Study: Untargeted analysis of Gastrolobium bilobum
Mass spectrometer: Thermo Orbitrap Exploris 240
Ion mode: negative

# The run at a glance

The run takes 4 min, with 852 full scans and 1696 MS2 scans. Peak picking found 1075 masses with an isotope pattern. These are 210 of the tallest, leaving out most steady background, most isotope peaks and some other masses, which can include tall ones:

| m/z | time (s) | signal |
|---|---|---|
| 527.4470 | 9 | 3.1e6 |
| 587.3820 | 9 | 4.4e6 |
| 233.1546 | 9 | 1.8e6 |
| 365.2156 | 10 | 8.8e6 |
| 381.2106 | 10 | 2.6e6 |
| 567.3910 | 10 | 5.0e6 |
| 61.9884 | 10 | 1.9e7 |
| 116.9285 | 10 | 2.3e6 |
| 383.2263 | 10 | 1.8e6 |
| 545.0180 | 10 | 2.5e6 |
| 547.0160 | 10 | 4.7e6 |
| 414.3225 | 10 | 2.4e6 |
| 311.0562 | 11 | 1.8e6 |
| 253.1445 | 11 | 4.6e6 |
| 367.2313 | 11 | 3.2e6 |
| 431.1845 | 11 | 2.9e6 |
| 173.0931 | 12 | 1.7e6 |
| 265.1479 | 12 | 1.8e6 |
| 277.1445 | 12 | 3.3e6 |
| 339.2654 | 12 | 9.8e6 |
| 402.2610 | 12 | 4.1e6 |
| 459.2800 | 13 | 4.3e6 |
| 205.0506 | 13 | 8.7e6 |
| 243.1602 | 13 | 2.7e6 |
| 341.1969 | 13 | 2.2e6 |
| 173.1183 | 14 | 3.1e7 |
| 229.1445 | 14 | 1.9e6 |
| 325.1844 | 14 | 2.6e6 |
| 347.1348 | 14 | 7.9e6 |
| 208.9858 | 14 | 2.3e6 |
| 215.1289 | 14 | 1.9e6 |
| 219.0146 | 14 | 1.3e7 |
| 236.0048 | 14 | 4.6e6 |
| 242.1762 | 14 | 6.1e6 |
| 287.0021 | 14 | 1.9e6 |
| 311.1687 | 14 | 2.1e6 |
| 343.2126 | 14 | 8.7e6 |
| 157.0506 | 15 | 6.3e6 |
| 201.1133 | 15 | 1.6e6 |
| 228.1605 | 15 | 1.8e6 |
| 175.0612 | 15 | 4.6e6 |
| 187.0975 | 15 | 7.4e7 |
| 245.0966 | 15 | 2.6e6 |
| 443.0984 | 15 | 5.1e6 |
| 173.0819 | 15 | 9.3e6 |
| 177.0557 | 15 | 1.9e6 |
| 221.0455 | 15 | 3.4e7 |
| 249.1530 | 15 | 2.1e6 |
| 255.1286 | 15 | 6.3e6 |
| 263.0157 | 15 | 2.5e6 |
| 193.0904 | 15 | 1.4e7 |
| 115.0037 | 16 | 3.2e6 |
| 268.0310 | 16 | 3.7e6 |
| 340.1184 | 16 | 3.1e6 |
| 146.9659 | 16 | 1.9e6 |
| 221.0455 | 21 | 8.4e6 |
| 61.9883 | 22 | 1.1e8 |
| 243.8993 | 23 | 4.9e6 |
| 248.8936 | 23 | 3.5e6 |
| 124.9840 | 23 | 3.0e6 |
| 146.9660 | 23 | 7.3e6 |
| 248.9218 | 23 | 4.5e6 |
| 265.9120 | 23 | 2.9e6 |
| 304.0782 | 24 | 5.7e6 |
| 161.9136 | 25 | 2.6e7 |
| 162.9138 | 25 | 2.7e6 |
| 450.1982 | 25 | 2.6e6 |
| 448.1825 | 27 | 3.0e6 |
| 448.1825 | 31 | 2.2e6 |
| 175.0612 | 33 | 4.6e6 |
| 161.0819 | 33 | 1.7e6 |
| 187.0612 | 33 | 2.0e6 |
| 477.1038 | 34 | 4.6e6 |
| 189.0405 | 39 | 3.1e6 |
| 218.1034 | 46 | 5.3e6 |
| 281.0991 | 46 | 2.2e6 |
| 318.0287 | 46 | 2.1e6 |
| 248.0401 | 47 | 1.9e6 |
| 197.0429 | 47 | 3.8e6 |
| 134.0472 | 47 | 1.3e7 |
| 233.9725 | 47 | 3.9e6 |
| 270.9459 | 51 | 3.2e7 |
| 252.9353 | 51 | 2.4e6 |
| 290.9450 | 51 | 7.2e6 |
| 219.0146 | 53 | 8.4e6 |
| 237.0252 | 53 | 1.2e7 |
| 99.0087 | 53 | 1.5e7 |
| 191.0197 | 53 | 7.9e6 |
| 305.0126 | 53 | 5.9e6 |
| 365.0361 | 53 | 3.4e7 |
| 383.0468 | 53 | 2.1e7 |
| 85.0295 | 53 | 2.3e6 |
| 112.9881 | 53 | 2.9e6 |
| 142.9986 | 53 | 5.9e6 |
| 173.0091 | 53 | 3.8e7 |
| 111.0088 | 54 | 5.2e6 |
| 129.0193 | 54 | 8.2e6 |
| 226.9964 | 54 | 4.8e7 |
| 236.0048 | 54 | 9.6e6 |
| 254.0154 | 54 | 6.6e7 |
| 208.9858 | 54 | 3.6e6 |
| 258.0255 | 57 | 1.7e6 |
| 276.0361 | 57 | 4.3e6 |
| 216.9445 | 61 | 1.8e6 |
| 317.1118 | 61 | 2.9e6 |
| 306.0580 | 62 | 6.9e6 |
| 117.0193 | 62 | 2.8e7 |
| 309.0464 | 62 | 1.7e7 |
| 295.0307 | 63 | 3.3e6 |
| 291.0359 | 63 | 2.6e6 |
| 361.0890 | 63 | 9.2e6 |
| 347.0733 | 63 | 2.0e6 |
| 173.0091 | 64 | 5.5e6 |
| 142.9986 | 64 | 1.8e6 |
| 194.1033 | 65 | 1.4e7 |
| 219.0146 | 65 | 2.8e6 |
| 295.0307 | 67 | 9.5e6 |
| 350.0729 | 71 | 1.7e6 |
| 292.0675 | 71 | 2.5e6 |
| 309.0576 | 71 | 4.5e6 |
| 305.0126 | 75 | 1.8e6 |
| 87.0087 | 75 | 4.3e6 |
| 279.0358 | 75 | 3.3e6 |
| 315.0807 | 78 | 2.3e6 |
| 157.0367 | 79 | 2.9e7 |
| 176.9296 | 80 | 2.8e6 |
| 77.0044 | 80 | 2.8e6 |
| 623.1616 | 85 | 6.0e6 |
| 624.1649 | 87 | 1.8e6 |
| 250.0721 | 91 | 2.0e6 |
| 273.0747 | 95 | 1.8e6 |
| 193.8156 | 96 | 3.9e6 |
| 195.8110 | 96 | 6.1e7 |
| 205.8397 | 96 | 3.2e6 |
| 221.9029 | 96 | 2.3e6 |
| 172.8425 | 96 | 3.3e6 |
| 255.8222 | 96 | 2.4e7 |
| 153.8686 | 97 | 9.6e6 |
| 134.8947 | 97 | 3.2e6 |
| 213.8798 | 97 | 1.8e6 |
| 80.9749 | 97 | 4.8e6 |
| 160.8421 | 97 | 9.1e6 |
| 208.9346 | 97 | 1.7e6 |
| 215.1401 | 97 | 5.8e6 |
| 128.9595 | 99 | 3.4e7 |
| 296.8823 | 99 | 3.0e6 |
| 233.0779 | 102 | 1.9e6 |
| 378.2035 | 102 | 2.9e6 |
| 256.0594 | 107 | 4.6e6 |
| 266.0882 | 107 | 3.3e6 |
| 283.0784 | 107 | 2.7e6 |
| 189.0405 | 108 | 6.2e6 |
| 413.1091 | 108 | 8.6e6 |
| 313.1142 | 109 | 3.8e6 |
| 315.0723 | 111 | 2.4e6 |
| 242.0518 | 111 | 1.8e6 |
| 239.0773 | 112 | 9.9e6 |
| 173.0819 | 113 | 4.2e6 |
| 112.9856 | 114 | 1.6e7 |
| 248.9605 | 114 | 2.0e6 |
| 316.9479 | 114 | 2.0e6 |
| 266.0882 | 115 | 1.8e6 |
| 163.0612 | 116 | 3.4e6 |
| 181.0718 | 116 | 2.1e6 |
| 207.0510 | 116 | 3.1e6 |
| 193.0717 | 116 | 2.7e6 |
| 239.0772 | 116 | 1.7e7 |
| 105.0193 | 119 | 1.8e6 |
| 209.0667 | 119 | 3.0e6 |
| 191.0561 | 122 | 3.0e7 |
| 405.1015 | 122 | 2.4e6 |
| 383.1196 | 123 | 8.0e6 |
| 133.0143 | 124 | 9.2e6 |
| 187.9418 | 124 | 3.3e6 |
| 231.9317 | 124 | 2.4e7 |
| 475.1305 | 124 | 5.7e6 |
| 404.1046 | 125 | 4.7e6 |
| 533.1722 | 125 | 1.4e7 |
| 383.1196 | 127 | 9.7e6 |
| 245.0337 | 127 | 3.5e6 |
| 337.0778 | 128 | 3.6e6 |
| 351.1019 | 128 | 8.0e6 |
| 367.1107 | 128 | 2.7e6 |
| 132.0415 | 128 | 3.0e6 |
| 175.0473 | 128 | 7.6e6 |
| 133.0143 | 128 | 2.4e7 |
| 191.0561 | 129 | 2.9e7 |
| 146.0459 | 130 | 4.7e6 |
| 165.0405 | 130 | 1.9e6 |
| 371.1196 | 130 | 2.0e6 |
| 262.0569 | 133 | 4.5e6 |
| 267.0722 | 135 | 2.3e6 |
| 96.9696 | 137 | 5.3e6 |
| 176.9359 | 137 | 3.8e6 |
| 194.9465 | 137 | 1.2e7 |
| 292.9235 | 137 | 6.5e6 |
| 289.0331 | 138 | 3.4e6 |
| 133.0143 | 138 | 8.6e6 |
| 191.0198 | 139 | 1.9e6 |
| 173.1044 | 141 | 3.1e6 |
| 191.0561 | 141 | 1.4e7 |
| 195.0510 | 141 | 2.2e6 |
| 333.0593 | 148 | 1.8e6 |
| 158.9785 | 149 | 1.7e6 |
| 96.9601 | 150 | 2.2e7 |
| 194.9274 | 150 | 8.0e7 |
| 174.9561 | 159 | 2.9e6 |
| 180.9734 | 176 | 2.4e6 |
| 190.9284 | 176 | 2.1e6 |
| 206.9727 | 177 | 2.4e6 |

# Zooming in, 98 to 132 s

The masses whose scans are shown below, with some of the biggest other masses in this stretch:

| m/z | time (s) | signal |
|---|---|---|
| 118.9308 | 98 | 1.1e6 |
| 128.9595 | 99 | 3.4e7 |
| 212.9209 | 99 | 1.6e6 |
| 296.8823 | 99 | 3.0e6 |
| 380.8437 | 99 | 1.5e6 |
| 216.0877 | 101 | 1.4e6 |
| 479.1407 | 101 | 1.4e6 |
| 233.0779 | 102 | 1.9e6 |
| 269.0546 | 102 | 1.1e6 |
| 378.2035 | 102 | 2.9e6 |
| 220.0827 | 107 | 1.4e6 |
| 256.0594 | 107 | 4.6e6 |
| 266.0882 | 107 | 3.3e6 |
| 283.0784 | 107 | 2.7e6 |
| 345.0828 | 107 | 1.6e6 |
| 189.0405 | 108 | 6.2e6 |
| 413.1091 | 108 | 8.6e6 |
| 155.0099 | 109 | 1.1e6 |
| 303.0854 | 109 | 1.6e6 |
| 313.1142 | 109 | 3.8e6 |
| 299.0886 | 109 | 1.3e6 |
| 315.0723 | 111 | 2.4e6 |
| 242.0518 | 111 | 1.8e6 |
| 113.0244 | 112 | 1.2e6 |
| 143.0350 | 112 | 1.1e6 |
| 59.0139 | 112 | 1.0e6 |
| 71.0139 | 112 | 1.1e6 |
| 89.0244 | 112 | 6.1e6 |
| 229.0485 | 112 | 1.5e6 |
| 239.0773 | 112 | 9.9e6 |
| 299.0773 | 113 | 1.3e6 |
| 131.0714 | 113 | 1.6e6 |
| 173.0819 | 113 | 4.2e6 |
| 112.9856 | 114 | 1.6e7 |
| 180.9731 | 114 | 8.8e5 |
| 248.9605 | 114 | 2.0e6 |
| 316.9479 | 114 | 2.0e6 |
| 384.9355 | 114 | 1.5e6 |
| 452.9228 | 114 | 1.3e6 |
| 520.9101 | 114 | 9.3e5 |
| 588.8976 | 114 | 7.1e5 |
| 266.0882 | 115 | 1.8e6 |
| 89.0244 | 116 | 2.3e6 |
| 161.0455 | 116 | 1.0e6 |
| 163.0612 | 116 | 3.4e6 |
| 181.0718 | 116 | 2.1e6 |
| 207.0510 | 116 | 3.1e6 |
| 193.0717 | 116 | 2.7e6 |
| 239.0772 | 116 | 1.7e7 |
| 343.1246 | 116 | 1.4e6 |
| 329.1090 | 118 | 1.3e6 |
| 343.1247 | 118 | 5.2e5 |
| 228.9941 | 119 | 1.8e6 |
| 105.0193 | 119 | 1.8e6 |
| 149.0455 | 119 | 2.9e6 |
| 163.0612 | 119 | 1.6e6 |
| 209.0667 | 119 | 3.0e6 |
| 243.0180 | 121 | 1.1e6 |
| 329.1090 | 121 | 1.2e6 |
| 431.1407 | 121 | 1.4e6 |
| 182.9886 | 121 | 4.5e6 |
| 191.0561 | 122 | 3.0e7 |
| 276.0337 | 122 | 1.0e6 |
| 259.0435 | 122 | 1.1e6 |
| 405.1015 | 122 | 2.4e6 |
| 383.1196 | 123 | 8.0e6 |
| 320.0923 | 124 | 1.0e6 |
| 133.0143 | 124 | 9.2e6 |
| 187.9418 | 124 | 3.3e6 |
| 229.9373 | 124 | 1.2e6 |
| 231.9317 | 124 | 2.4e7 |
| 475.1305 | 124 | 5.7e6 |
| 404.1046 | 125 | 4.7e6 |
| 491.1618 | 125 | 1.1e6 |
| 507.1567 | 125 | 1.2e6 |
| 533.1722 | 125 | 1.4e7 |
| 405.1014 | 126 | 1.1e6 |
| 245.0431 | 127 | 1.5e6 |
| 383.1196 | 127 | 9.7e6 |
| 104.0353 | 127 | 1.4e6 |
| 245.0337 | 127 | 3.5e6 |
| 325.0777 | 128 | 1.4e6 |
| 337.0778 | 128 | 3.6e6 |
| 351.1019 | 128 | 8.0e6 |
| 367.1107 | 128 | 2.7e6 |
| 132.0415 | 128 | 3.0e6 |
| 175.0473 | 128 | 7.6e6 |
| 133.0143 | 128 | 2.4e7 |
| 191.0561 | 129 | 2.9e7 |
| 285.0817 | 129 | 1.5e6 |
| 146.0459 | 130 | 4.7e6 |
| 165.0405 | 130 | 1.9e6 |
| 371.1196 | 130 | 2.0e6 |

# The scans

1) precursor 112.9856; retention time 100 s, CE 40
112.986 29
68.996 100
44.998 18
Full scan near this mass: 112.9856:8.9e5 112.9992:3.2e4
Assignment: Composition C2F3O2-; not identified further. Possibly formed in the source. Confidence 1.00.

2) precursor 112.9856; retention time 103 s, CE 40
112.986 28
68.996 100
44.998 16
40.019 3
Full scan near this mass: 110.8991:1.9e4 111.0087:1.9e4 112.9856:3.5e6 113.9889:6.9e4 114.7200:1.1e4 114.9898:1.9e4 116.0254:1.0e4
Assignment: Composition C2F3O2-; not identified further. Confidence 1.00. Likely class: Carboxylic acids and derivatives. Possibly formed in the source.

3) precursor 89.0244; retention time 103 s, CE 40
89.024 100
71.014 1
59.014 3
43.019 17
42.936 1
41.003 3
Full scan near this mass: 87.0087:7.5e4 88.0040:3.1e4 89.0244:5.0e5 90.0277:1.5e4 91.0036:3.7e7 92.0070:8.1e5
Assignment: Fragments: 71.014 C3H3O2-, 59.014 C2H3O2-, 43.019 C2H3O-, 41.003 C2HO-. Composition C3H5O3-; not identified further. Possibly formed in the source. Confidence 1.00.

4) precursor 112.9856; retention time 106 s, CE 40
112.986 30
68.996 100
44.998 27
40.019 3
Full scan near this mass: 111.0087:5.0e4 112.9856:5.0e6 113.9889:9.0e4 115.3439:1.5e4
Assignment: Composition C2F3O2-; not identified further. Possibly formed in the source. Confidence 0.98.

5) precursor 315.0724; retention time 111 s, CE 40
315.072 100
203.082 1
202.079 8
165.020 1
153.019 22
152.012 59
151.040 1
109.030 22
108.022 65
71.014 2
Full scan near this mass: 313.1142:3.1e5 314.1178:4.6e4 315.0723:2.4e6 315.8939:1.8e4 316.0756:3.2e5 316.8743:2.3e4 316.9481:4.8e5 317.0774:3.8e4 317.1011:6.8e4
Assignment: Fragment formulas: 153.019 C7H5O4-, 109.030 C6H5O2-. C13H15O9-; most likely C13H16O9 as [M-H]-. No structure assigned. Confidence 1.00.
Ranked candidates for C13H16O9 [M-H]-:
  0.15 gentisic acid 5-O-beta-glucoside, O=C(O)c1cc(OC2OC(CO)C(O)C(O)C2O)ccc1O
  0.04 Protocatechuic acid 4-O-beta-glucoside, O=C(O)c1ccc(OC2OC(CO)C(O)C(O)C2O)c(O)c1
  0.03 2,3-dihydroxybenzoic acid 3-O-glucoside, O=C(O)c1cccc(OC2OC(CO)C(O)C(O)C2O)c1O
  0.03 2,5-dihydroxybenzoic acid 2-O-glucoside, O=C(O)c1cc(O)ccc1OC1OC(CO)C(O)C(O)C1O
  0.75 other

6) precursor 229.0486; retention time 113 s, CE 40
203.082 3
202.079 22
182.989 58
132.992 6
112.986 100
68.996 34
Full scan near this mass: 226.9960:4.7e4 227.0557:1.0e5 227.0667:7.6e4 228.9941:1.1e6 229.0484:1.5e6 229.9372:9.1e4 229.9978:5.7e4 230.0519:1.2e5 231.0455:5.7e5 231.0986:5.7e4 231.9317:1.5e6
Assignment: Ion formula probably C11H10NaO4-. This ion alone may not settle the call. Confidence 0.58.

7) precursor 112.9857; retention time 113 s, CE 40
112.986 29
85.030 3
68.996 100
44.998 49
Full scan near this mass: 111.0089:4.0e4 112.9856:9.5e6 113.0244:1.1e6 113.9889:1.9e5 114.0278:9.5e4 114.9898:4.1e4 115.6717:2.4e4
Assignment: Losses from the precursor: CO2 to 68.996. [M-H]- of C2HF3O2; a weak lead is Trifluoroacetic acid, O=C(O)C(F)(F)F or something close to it. Confidence 0.52.
Ranked candidates for C2HF3O2 [M-H]-:
  0.48 Trifluoroacetic acid, O=C(O)C(F)(F)F
  0.52 other

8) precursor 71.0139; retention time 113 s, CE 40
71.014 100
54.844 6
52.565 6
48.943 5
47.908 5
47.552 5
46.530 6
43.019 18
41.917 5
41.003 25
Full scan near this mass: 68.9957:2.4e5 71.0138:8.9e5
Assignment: Losses from the precursor: CO to 43.019, CH2O to 41.003. Peaks explained: 43.019 C2H3O-, 41.003 C2HO-. Composition C3H3O2-; not identified further.

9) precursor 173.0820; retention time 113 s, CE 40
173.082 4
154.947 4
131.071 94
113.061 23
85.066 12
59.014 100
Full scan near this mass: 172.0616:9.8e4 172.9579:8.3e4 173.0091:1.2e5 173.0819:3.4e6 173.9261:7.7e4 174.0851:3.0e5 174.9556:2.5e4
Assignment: Assigned product ions: 131.071 C6H11O3-, 113.061 C6H9O2-, 85.066 C5H9O-, 59.014 C2H3O2-. Composition C8H13O4-; not identified further. Confidence 1.00.

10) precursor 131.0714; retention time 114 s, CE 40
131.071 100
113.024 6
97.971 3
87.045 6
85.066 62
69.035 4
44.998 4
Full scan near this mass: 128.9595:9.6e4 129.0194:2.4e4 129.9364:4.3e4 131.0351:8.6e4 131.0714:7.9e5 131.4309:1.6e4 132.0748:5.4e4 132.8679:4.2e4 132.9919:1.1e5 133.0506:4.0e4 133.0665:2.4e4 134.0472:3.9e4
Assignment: Appears at about the same time as scan 9, whose fragments include this mass, so it may be a piece broken off in the ion source. From this scan alone: Composition C6H11O3-; not identified further. Confidence 1.00.

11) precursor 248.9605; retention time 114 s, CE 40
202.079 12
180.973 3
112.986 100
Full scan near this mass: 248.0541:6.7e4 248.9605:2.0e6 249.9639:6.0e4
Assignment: Elutes with scan 7, and together they fit one molecule, C2HF3O2, as [M-H]- there and [2M+Na-2H]- here. Without that clue: Reads as inorganic or metal-containing ion. Confidence 0.65.

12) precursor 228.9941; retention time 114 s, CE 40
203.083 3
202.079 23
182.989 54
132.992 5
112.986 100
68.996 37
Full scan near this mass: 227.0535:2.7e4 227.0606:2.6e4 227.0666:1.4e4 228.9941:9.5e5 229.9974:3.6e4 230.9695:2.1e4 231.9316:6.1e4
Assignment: Fragments: 182.989 C3HF6O2-, 112.986 C2F3O2-. Composition C4H3F6O4-; not identified further. Confidence 0.98.

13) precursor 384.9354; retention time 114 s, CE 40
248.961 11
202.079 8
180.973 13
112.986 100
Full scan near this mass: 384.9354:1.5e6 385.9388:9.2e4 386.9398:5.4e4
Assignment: Reads as salt cluster ion (C6O6F9Na2-). Confidence 0.96.

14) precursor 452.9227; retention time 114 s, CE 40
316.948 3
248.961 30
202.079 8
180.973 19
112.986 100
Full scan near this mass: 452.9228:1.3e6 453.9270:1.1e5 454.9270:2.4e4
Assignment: Reads as inorganic or metal-containing ion. Confidence 0.80.

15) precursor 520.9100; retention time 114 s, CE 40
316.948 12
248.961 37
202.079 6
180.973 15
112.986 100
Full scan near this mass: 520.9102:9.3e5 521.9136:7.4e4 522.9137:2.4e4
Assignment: Reads as inorganic or metal-containing ion. Confidence 0.80.

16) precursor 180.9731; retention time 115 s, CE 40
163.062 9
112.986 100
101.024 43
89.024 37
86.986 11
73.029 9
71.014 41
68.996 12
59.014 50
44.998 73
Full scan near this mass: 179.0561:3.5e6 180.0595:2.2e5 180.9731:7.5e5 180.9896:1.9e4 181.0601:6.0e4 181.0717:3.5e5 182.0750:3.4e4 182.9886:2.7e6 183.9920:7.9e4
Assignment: Elutes with scan 7, and together they fit one molecule, C2HF3O2, as [M-H]- there and [M-H+HCOONa]- here. Likely Trifluoroacetic acid, O=C(O)C(F)(F)F (C2HF3O2, [M-H+HCOONa]-). This ion alone may not settle the call. Confidence 0.71.

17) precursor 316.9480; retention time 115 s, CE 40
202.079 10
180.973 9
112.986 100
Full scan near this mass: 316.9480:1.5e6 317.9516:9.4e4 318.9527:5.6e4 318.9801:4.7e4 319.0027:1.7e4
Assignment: Reads as inorganic or metal-containing ion. Confidence 0.80.

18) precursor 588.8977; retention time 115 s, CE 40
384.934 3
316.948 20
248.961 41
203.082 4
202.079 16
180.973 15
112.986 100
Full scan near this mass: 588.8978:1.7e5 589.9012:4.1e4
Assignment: Reads as inorganic or metal-containing ion. Confidence 0.80.

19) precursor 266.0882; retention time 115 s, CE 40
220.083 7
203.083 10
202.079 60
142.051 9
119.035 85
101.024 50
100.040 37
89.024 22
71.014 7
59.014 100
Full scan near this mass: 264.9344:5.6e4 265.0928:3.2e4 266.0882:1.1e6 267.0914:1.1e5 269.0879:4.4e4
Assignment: Characteristic ions: 59.014 acetate or sugar cross-ring ion. Putatively N-acetylglucosamine (C8H15NO6, [M+HCOO]-): CC(O)=NC1C(O)OC(CO)C(O)C1O The isomer N-Acetyl-D-Mannosamine (CC(O)=NC(C=O)C(O)C(O)C(O)CO) fits about as well.

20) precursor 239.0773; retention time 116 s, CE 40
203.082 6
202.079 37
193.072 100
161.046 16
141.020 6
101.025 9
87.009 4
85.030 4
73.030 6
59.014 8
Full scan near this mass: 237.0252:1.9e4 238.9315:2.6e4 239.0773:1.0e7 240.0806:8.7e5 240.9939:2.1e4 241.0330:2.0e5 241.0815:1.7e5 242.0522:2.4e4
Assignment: Losses from the precursor: CH2O2 to 193.072. Composition C8H15O8-; not identified further. A better scan would help confirm this. Confidence 0.92.

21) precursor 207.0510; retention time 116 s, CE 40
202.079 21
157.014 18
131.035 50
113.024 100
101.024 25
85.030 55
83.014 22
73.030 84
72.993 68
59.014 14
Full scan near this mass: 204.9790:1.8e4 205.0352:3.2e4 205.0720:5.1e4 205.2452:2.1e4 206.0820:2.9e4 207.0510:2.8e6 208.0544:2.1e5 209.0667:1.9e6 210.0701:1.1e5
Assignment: Fragments: 113.024 C5H5O3-, 85.030 C4H5O2-, 73.030 C3H5O2-, 72.993 C2HO3-. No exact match. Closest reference: 2,3,4,5-tetrahydroxy-6-oxohexanoic acid, O=CC(O)C(O)C(O)C(O)C(=O)O ([M-H]- 193.0354), shifted by +14.0157 (+CH2). Likely C7H12O7, observed as [M-H]-. Reads as one more CH2 (methylated form or homolog). The link is tentative.

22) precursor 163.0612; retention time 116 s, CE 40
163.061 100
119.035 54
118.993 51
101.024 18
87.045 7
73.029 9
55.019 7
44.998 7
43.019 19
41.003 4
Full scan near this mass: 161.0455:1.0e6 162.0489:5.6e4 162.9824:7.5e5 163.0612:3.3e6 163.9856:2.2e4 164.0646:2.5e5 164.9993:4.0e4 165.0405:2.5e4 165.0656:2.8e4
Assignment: Assigned product ions: 119.035 C4H7O4-, 43.019 C2H3O-. Composition C6H11O5-; not identified further. Confidence 0.91.

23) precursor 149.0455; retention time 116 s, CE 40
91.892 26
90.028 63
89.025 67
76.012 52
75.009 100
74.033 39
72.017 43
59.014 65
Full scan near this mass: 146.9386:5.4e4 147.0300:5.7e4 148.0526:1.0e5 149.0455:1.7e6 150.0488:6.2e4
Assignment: Assigned product ions: 89.025 C3H5O3-, 75.009 C2H3O3-. Composition C5H9O5-; not identified further. Confidence 0.99.

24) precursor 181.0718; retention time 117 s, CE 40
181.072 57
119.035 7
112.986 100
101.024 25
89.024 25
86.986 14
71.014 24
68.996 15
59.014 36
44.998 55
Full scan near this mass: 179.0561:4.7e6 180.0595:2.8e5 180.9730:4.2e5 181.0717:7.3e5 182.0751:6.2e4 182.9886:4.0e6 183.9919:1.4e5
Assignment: Assigned product ions: 59.014 C2H3O2-, 44.998 CHO2-. [M-H]- of C6H14O6; probably Mannitol, OCC(O)C(O)C(O)C(O)CO or a near isomer. Confidence 0.85. Likely class: Organooxygen compounds.

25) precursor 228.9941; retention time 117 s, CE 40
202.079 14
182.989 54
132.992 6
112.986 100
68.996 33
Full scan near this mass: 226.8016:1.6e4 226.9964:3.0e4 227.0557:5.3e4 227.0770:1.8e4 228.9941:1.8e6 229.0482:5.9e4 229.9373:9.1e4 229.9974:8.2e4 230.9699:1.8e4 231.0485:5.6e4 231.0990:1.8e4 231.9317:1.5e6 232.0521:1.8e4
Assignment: Assigned ions: 182.989 C3HF6O2-, 132.992 C2HF4O2-, 112.986 C2F3O2-, 68.996 CF3-. Composition C4H3F6O4-; not identified further. Confidence 0.99.

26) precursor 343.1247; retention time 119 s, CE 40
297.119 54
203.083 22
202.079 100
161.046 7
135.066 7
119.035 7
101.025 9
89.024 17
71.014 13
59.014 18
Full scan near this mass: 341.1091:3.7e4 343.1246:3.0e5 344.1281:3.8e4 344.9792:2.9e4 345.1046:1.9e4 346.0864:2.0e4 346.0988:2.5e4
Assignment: Losses from the precursor: CH2O2 to 297.119. Fragments: 297.119 C11H21O9-, 59.014 C2H3O2-. Ion formula probably C12H23O11-. Some main peaks are unassigned, so the spectrum may be mixed.

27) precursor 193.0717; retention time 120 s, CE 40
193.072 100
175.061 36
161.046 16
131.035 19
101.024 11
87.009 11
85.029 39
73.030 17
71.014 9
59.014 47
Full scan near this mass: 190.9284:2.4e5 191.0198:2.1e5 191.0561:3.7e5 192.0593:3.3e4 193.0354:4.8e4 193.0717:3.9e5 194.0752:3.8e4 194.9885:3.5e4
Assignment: Appears at about the same time as scan 20, whose fragments include this mass, so it may be a piece broken off in the ion source. From this scan alone: Assigned ions: 175.061 C7H11O5-, 161.046 C6H9O5-, 131.035 C5H7O4-, 85.029 C4H5O2-, 73.030 C3H5O2-, 59.014 C2H3O2-. C7H13O6-; most likely C7H14O6 as [M-H]-. No structure assigned. Confidence 0.99.
Ranked candidates for C7H14O6 [M-H]-:
  0.15 Quebrachitol, COC1C(O)C(O)C(O)C(O)C1O
  0.08 Methyl beta-galactoside, COC1OC(CO)C(O)C(O)C1O
  0.07 2,5,6,7-tetrahydroxyheptanoic acid, O=C(O)C(O)CCC(O)C(O)CO
  0.05 2,4,5,6-tetrahydroxyheptanoic acid, CC(O)C(O)C(O)CC(O)C(=O)O
  0.04 Mytilitol, CC1(O)C(O)C(O)C(O)C(O)C1O
  0.61 other

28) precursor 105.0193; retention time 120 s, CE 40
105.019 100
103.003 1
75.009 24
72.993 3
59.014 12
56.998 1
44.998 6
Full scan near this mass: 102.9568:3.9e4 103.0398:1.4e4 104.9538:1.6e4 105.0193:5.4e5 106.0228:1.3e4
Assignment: Fragments: 75.009 C2H3O3-, 72.993 C2HO3-, 59.014 C2H3O2-, 44.998 CHO2-. Composition C3H5O4-; not identified further. Confidence 1.00.

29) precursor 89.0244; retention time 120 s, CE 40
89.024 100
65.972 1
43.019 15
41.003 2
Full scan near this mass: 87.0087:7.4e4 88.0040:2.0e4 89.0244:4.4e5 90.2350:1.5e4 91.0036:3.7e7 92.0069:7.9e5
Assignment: Appears at about the same time as scan 19, whose fragments include this mass, so it may be a piece broken off in the ion source. Going by this scan only: Composition C3H5O3-; not identified further. Confidence 1.00.

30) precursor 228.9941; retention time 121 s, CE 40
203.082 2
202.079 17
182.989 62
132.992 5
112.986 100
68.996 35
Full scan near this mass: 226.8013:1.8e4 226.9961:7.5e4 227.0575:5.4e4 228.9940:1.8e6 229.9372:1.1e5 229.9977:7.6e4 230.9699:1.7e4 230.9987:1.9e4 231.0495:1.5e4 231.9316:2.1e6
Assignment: Fragments: 182.989 C3HF6O2-, 112.986 C2F3O2-, 68.996 CF3-. Composition C4H3F6O4-; not identified further. Confidence 0.98.

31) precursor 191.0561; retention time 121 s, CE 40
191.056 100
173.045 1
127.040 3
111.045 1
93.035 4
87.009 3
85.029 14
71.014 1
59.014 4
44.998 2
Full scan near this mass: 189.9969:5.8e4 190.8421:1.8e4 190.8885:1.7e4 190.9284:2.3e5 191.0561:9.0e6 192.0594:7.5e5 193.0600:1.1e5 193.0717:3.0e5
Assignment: Fragments: 93.035 C6H5O-, 85.029 C4H5O2-. C7H12O6, seen as [M-H]-. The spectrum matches Quinic acid, O=C(O)C1(O)CC(O)C(O)C(O)C1 (MSI level 2).

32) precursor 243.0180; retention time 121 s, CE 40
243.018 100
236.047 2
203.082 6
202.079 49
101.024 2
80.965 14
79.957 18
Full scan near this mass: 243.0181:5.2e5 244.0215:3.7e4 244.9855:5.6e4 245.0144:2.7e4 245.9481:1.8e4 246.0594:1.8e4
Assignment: Losses from the precursor: C6H10O5 to 80.965. Peaks explained: 101.024 C4H5O3-, 80.965 HO3S-. C6H11O8S-; most likely C6H12O8S as [M-H]-. No structure assigned.

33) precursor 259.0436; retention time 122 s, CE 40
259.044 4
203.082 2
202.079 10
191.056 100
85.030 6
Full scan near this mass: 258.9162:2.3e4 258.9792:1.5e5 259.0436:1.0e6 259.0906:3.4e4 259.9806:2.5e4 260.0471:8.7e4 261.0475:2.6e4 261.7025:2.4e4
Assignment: Appears at about the same time as scan 31, and together they fit one molecule, C7H12O6, as [M-H]- there and [M-H+HCOONa]- here. Likely Quinic acid, O=C(O)C1(O)CC(O)C(O)C(O)C1 (C7H12O6, [M-H+HCOONa]-). This ion alone may not settle the call. Confidence 0.74.

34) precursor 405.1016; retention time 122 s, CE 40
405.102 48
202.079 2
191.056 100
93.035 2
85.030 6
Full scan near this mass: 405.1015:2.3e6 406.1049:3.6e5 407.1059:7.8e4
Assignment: Elutes with scan 31, and together they fit one molecule, C7H12O6, as [M-H]- there and [2M+Na-2H]- here. The ion is then C14H22NaO12-.

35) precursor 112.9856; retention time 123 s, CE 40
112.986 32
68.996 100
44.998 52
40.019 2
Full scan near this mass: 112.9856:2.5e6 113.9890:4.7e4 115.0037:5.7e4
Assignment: Appears at about the same time as scan 16, and together they fit one molecule, C2HF3O2, as [M-H+HCOONa]- there and [M-H]- here. So this ion is probably C2F3O2-.

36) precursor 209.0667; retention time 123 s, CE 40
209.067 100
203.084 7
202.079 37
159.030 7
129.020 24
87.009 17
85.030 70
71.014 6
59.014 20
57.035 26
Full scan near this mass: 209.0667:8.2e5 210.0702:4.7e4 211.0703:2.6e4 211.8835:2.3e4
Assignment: Fragments: 129.020 C5H5O4-, 85.030 C4H5O2-, 59.014 C2H3O2-, 57.035 C3H5O-. Composition C7H13O7-; not identified further. Confidence 1.00.

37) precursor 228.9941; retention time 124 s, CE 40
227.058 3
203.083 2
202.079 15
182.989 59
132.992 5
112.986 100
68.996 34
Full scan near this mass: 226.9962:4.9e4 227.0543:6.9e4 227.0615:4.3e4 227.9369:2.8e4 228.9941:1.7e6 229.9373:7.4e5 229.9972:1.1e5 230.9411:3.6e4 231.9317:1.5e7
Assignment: Assigned product ions: 182.989 C3HF6O2-, 112.986 C2F3O2-. Composition C4H3F6O4-; not identified further. Confidence 0.99. Likely class: Organooxygen compounds.

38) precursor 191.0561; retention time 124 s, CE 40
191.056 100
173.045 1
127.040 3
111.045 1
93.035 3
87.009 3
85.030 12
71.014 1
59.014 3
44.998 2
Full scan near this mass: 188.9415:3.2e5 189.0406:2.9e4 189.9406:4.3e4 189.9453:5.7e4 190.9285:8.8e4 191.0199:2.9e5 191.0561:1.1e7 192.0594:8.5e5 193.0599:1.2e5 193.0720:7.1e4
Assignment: Marker ions: 59.014 acetate or sugar cross-ring ion. Putatively Quinic acid (C7H12O6, [M-H]-): O=C(O)C1(O)CC(O)C(O)C(O)C1

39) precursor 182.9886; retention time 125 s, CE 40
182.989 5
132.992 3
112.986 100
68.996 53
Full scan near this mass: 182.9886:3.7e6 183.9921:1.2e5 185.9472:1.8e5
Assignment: Assigned ions: 112.986 C2F3O2-, 68.996 CF3-. Composition C3HF6O2-; not identified further. Confidence 0.92.

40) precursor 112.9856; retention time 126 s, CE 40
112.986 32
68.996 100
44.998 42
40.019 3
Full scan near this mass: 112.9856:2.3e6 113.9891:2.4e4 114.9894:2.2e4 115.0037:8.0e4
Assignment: Appears at about the same time as scan 16, and the two masses fit one molecule, C2HF3O2, as [M-H+HCOONa]- there and [M-H]- here. That would make the ion C2F3O2-.

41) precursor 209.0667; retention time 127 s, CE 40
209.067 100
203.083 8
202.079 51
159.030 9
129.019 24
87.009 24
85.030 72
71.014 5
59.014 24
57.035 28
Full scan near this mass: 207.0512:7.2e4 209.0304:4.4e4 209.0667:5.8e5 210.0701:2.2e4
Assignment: Assigned product ions: 159.030 C6H7O5-, 129.019 C5H5O4-, 87.009 C3H3O3-, 85.030 C4H5O2-, 59.014 C2H3O2-, 57.035 C3H5O-. Composition C7H13O7-; not identified further. Confidence 1.00.

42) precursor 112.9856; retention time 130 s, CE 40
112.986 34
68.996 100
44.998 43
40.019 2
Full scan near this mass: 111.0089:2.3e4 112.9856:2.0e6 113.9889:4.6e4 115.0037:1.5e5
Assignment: This mass peaks at the same time as that of scan 16, and the two masses fit one molecule, C2HF3O2, as [M-H+HCOONa]- there and [M-H]- here. The ion is then C2F3O2-.

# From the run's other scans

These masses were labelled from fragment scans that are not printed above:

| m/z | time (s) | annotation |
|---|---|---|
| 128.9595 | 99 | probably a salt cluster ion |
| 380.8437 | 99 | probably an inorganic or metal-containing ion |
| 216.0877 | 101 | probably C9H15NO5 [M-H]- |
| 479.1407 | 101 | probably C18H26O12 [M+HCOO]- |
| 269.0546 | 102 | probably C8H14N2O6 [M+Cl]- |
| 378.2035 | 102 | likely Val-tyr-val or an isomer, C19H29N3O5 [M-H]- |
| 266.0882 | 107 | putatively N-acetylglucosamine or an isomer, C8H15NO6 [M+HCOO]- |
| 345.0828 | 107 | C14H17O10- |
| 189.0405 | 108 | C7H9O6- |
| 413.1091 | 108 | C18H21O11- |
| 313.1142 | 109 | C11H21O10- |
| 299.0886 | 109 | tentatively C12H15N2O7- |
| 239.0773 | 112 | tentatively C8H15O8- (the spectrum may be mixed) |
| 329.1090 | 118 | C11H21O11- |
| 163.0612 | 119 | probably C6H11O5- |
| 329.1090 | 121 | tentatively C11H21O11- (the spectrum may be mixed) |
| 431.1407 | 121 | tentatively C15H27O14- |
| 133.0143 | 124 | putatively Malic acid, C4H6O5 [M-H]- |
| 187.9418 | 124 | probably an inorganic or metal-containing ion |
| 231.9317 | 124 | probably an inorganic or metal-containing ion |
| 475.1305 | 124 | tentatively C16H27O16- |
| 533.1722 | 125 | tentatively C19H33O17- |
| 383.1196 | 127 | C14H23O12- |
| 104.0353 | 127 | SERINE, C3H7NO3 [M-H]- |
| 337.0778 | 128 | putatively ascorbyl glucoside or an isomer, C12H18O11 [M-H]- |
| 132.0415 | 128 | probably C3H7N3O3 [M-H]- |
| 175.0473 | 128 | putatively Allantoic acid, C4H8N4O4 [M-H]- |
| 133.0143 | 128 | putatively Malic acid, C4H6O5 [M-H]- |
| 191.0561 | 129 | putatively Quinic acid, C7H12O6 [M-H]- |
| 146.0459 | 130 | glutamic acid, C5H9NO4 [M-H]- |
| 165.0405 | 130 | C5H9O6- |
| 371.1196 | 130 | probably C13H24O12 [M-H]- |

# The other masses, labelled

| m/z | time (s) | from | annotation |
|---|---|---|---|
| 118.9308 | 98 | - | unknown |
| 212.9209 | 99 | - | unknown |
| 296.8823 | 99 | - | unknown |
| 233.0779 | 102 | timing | probably [M-H]- of the molecule that gives 269.0546 (C8H14N2O6) |
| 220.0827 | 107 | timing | probably [M-H]- of the molecule that gives 266.0882 (putatively N-acetylglucosamine or an isomer) |
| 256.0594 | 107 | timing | probably [M+Cl]- of the molecule that gives 266.0882 (putatively N-acetylglucosamine or an isomer) |
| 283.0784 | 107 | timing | probably [M+NO3]- of the molecule that gives 266.0882 (putatively N-acetylglucosamine or an isomer) |
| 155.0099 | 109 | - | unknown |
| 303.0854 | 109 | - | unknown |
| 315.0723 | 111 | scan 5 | probably C13H16O9 [M-H]- |
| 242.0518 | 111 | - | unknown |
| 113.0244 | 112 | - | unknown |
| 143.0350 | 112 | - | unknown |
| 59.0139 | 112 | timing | probably an in-source fragment of the molecule that gives 89.0244 (C3H5O3-) |
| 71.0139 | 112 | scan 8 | probably C3H3O2- |
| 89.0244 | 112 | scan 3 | C3H5O3- |
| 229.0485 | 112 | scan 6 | tentatively C11H10NaO4- |
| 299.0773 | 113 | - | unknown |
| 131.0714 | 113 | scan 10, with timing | C6H11O3-, probably an in-source fragment of the molecule that gives 173.0819 (C8H13O4-) |
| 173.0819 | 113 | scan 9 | C8H13O4- |
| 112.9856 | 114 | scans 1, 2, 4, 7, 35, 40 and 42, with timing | probably [M-H]- of the molecule that gives 180.9731 (likely Trifluoroacetic acid), usually a lab contaminant |
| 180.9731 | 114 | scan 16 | likely Trifluoroacetic acid, C2HF3O2 [M-H+HCOONa]-, usually a lab contaminant |
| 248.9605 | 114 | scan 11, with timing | probably [2M+Na-2H]- of the molecule that gives 180.9731 (likely Trifluoroacetic acid), usually a lab contaminant |
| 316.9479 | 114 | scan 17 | probably an inorganic or metal-containing ion |
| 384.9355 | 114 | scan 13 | probably a salt cluster ion |
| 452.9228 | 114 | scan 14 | probably an inorganic or metal-containing ion |
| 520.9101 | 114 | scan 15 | probably an inorganic or metal-containing ion |
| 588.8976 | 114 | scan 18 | probably an inorganic or metal-containing ion |
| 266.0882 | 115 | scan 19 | putatively N-acetylglucosamine or an isomer, C8H15NO6 [M+HCOO]- |
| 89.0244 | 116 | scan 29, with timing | C3H5O3-, probably an in-source fragment of the molecule that gives 266.0882 (putatively N-acetylglucosamine or an isomer) |
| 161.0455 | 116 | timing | probably an in-source fragment of the molecule that gives 193.0717 (C7H14O6) |
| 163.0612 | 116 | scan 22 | C6H11O5- |
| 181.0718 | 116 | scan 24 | likely Mannitol or an isomer, C6H14O6 [M-H]- |
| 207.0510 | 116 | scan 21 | probably C7H12O7 [M-H]- |
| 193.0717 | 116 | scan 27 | probably C7H14O6 [M-H]- |
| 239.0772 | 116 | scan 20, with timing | probably [M+HCOO]- of the molecule that gives 193.0717 (C7H14O6) |
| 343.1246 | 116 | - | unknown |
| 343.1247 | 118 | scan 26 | tentatively C12H23O11- (the spectrum may be mixed) |
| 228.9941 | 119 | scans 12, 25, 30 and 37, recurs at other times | C4H3F6O4- (perhaps background, or a peak's tail) |
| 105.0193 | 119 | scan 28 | C3H5O4- |
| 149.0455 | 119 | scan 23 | C5H9O5- |
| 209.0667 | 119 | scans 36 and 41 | C7H13O7- |
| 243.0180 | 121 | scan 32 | probably C6H12O8S [M-H]- |
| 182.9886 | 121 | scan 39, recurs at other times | C3HF6O2- (perhaps background, or a peak's tail) |
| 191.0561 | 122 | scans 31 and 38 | putatively Quinic acid, C7H12O6 [M-H]- |
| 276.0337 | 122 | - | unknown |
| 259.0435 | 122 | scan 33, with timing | probably [M-H+HCOONa]- of the molecule that gives 191.0561 (putatively Quinic acid) |
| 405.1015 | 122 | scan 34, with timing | probably [2M+Na-2H]- of the molecule that gives 191.0561 (putatively Quinic acid) |
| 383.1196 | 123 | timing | probably [2M-H]- of the molecule that gives 191.0561 (putatively Quinic acid) |
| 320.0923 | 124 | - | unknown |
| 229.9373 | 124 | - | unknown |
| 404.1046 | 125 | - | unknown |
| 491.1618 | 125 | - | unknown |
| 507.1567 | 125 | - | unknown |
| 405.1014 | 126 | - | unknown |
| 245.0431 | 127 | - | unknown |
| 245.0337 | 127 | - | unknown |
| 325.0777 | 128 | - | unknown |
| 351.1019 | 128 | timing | probably [2M-H]- of the molecule that gives 175.0473 (putatively Allantoic acid) |
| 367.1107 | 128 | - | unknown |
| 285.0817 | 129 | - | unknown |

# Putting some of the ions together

- At 102 s, 2 masses probably come from one molecule, C8H14N2O6: 269.0546 [M+Cl]- and 233.0779 [M-H]-.
- At 107 s, 4 masses probably come from one molecule, putatively N-acetylglucosamine or an isomer (C8H15NO6): 266.0882 [M+HCOO]-, 220.0827 [M-H]-, 256.0594 [M+Cl]- and 283.0784 [M+NO3]-.
- At 114 s, 3 masses probably come from one molecule, likely Trifluoroacetic acid (C2HF3O2), usually a lab contaminant: 180.9731 [M-H+HCOONa]-, 112.9856 [M-H]- and 248.9605 [2M+Na-2H]-.
- At 115 s, 2 masses probably come from one molecule, putatively N-acetylglucosamine or an isomer (C8H15NO6): 266.0882 [M+HCOO]- and 89.0244 fragment.
- At 116 s, 3 masses probably come from one molecule, C7H14O6: 193.0717 [M-H]-, 239.0772 [M+HCOO]- and 161.0455 fragment.
- At 122 s, 4 masses probably come from one molecule, putatively Quinic acid (C7H12O6): 191.0561 [M-H]-, 259.0435 [M-H+HCOONa]-, 383.1196 [2M-H]- and 405.1015 [2M+Na-2H]-.
- At 128 s, 2 masses probably come from one molecule, putatively Allantoic acid (C4H8N4O4): 175.0473 [M-H]- and 351.1019 [2M-H]-.